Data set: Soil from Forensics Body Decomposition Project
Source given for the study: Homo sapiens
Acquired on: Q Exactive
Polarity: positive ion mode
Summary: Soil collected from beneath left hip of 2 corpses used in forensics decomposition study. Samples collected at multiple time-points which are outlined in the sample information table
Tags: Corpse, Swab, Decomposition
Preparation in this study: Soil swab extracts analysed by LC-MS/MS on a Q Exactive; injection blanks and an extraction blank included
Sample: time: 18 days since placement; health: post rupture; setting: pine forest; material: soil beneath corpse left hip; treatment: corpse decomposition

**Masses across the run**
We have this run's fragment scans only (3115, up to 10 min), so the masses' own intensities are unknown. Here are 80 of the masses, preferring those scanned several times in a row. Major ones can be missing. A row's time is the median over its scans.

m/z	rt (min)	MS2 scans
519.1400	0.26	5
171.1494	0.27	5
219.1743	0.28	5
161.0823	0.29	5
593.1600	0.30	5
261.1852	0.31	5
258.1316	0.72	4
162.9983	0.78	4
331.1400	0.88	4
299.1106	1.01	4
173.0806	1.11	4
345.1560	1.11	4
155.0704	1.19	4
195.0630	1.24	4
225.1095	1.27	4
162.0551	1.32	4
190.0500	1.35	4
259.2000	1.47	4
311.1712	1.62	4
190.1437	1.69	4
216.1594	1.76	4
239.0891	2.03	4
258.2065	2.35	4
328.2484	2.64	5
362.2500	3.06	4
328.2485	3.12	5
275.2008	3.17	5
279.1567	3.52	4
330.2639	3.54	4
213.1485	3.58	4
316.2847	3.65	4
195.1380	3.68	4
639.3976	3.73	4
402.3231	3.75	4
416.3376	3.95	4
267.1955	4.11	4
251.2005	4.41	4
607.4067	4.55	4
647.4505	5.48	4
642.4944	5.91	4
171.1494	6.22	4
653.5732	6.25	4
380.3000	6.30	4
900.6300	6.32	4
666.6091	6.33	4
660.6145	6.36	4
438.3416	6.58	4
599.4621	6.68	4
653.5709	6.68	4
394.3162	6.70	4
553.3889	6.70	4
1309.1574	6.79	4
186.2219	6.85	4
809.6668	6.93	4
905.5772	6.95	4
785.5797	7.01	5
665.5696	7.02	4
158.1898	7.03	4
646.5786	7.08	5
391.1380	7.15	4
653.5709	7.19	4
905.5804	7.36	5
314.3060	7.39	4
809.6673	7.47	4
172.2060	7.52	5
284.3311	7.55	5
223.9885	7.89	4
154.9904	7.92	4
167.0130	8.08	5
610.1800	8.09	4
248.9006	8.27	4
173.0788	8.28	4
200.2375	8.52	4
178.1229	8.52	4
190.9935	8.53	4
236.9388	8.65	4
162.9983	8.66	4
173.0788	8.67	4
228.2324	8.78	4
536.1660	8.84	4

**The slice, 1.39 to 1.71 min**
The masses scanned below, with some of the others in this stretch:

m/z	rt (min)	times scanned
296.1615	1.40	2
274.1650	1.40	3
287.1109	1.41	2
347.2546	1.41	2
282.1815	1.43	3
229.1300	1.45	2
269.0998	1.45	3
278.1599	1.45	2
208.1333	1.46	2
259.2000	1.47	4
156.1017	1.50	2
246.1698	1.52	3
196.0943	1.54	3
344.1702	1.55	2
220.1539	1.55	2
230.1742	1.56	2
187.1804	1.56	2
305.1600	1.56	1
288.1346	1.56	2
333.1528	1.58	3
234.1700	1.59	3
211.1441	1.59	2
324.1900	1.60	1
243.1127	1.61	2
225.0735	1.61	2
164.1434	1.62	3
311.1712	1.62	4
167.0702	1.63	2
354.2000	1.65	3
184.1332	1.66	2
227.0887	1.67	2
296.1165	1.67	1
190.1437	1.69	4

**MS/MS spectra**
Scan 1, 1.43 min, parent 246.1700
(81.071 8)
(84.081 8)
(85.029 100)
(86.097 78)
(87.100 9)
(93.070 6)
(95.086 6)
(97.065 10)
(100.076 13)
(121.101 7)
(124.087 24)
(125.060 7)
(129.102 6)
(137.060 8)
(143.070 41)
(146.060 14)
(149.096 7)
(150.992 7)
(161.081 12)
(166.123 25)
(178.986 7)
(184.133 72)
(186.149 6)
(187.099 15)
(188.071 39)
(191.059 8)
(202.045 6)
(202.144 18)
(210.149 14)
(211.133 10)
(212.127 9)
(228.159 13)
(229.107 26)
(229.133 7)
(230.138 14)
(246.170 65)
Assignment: Ion formula C12H24NO4+; adduct and structure open.

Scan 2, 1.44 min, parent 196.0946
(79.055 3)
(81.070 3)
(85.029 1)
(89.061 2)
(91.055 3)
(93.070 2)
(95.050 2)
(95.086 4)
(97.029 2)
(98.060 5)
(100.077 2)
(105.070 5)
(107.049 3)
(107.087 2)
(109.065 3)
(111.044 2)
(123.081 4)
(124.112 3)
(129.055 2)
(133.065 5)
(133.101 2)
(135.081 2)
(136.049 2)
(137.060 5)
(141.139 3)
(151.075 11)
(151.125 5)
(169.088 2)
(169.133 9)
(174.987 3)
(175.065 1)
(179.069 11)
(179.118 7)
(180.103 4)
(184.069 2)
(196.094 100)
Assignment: Mass differences fit NH3 to 179.069. Low-mass fragments fit 129.055 C6H9O3+, 124.112 C8H14N+, 98.060 C5H8NO+, 95.086 C7H11+, 81.070 C6H9+. Formula: undetermined. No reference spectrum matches.

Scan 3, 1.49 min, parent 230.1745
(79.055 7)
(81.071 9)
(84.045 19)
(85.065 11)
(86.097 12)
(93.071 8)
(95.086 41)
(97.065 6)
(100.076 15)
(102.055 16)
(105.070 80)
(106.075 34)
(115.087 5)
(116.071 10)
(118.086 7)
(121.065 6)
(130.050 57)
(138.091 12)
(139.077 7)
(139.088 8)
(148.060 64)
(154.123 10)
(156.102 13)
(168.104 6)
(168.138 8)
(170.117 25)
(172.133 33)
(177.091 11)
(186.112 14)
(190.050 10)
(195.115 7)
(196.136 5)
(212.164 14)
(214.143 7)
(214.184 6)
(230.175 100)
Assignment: Mass differences fit H2O to 212.164. Peaks explained: 172.133 C9H18NO2+, 130.050 C5H8NO3+, 105.070 C8H9+, 95.086 C7H11+. Tentative composition C12H24NO3+.

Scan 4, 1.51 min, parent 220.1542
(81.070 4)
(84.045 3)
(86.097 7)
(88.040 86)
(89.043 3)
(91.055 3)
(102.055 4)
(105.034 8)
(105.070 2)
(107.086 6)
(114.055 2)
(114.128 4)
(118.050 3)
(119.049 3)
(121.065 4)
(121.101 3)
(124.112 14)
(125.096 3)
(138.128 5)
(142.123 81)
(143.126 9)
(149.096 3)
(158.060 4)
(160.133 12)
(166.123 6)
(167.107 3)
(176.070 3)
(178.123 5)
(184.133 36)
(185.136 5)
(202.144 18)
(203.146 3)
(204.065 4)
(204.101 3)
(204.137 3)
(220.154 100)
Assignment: Ion formula C10H22NO4+; adduct and structure open.

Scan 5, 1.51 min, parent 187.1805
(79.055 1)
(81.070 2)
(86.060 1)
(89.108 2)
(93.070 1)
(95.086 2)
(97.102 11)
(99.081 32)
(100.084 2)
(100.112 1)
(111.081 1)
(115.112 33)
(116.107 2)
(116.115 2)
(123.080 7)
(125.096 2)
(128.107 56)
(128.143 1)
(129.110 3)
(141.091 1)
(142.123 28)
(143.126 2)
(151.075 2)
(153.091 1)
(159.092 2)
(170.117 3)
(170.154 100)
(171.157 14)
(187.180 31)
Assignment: C10H23N2O+; most likely C10H22N2O as [M+H]+. No structure assigned. Likely class: Carboximidic acids and derivatives.

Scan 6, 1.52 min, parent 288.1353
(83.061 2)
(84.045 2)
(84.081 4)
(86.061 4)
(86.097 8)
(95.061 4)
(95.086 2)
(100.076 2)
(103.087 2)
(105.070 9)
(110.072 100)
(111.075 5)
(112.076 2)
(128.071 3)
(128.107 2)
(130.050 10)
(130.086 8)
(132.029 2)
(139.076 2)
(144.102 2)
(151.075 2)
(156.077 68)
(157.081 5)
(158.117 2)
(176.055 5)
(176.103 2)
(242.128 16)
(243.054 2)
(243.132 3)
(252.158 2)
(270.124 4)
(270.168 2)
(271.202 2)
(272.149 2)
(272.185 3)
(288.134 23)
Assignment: Ion formula C15H18N3O3+; adduct and structure open. Likely class: Carboxylic acids and derivatives.

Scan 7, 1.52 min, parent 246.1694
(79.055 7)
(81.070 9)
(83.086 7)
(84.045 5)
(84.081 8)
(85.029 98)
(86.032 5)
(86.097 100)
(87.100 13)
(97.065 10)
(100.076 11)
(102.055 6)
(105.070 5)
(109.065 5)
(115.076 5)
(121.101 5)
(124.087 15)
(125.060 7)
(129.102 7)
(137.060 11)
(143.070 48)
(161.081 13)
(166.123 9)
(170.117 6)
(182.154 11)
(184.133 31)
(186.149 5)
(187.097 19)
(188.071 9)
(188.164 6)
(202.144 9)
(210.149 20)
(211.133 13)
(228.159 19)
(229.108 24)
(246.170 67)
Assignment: Peaks explained: 143.070 C7H11O3+, 86.097 C5H12N+, 85.029 C4H5O2+. Tentative composition C12H24NO4+.

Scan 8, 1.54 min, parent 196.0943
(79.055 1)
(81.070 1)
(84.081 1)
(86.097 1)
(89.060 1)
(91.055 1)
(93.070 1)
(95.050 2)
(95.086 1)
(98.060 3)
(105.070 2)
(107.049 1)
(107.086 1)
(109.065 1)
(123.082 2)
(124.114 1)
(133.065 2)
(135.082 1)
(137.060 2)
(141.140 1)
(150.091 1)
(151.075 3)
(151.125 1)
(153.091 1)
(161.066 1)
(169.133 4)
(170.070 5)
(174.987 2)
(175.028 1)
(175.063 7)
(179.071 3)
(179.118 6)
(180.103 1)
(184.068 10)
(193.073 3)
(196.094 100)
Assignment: Tentative composition C8H15NNaO3+. This ion alone may not settle the call.

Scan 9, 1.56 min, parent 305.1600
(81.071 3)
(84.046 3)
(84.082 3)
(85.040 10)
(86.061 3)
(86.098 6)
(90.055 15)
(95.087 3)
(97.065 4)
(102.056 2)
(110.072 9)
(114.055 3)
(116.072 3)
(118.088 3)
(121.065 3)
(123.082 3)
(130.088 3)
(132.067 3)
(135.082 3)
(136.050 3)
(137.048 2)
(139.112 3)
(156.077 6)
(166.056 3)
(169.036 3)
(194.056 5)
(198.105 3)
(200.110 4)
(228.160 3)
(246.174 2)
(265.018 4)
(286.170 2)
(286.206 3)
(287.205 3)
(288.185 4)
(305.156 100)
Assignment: Low-mass fragments fit 156.077 C6H10N3O2+, 110.072 C5H8N3+, 97.065 C6H9O+, 90.055 C3H8NO2+, 85.040 C3H5N2O+. Formula: undetermined. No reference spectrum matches.

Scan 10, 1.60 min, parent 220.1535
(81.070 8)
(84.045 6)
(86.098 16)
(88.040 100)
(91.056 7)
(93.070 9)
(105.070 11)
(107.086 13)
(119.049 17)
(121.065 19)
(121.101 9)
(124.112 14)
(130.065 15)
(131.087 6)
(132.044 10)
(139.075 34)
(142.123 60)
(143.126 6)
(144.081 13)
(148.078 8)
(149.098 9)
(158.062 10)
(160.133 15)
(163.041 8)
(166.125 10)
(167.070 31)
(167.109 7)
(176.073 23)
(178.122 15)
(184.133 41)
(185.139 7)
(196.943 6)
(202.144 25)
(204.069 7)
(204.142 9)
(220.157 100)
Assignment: Mass differences fit H2O to 202.144, 2 H2O to 184.133, C2H4O2 to 160.133. Low-mass fragments fit 160.133 C8H18NO2+, 142.123 C8H16NO+, 88.040 C3H6NO2+. Formula candidates: C10H22NO4+ 0.54. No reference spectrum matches.

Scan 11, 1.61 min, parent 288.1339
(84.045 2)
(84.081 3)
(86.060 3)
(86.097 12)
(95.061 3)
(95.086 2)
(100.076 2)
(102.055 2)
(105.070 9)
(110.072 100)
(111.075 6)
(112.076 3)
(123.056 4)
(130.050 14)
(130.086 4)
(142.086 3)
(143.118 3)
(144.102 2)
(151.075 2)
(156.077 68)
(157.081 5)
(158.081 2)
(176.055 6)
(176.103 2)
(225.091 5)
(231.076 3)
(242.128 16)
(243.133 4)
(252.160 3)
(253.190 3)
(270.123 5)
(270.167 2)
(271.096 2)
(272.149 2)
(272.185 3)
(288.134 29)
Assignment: Ion formula C15H18N3O3+; adduct and structure open. Likely class: Carboxylic acids and derivatives.

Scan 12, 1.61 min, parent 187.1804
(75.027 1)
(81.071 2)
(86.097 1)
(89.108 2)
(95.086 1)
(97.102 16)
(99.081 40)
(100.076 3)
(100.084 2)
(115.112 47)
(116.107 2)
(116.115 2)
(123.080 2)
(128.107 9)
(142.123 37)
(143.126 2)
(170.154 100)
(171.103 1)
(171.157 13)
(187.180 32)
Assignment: Peaks explained: 170.154 C10H20NO+, 142.123 C8H16NO+, 128.107 C7H14NO+, 115.112 C7H15O+, 99.081 C6H11O+, 97.102 C7H13+. C10H23N2O+; most likely C10H22N2O as [M+H]+. No structure assigned. Likely class: Carboximidic acids and derivatives.

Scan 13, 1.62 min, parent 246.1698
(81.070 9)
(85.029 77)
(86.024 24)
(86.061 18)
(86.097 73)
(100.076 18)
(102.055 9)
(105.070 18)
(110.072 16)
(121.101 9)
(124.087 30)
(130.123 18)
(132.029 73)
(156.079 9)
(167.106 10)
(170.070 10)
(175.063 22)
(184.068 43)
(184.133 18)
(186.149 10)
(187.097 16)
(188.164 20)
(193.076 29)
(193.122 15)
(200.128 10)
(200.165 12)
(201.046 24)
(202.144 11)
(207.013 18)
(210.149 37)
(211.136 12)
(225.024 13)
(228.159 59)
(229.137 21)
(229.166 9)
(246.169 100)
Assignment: Fragment formulas: 228.159 C12H22NO3+, 210.149 C12H20NO2+, 132.029 C4H6NO4+, 86.097 C5H12N+, 86.024 C3H4NO2+, 85.029 C4H5O2+. Ion formula C12H24NO4+; adduct and structure open.

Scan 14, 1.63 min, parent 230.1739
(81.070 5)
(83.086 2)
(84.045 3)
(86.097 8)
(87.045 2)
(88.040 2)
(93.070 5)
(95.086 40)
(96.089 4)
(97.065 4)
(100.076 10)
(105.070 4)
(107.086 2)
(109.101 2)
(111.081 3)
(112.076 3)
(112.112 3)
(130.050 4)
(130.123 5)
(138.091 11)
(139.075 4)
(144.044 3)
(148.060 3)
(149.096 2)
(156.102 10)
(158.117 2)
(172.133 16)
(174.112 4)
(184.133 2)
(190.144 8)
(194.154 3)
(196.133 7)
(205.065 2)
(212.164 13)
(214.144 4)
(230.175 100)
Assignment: Mass differences fit H2O to 212.164, C4H8 to 174.112. Tentative composition C12H24NO3+. This scan alone may not settle the call.

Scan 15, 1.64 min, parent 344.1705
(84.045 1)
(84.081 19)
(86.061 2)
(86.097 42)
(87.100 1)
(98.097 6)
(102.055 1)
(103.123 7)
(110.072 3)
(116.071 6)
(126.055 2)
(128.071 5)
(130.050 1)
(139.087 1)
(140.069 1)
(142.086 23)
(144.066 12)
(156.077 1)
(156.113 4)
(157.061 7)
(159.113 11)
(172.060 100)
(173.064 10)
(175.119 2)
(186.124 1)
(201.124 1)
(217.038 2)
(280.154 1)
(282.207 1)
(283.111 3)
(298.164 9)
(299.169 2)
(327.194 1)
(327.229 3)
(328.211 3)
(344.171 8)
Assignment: Tentative composition C16H26NO7+.

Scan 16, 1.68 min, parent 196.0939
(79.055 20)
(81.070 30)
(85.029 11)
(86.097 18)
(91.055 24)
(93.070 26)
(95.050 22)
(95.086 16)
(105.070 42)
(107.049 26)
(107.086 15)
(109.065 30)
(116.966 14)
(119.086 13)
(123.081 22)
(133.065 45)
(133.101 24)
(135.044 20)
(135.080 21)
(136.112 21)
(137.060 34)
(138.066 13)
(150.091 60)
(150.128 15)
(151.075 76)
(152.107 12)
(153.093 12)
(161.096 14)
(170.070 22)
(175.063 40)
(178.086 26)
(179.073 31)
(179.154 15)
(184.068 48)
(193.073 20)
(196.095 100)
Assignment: Tentative composition C8H15NNaO3+. This ion alone may not settle the call.

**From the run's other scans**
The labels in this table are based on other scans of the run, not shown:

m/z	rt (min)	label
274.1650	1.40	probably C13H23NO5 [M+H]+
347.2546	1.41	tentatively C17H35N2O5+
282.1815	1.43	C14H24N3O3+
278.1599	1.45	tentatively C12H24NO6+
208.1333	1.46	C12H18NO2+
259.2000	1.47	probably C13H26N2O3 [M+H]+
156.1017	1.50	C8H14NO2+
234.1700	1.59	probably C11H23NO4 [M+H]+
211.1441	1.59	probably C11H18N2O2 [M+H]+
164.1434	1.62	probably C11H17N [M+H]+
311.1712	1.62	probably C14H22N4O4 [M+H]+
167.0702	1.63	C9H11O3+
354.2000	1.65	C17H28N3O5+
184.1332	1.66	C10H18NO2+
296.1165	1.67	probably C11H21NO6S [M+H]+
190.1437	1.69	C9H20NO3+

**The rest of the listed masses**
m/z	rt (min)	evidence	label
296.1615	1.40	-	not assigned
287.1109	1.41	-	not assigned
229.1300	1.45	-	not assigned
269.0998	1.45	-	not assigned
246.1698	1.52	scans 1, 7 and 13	C12H24NO4+, in a PEG-type series, so probably a contaminant
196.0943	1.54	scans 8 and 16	tentatively C8H15NNaO3+
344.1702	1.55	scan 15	tentatively C16H26NO7+
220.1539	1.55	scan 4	C10H22NO4+
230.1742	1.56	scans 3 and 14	tentatively C12H24NO3+
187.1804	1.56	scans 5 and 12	probably C10H22N2O [M+H]+
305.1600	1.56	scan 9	not assigned
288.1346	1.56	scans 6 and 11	C15H18N3O3+
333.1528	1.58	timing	probably [M+Na]+ of the molecule that gives 311.1712 (C14H22N4O4)
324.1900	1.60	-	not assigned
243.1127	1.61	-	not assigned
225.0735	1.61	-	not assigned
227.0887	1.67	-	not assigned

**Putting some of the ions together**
- At 1.62 min, 2 masses probably come from one molecule, C14H22N4O4: 311.1712 [M+H]+ and 333.1528 [M+Na]+.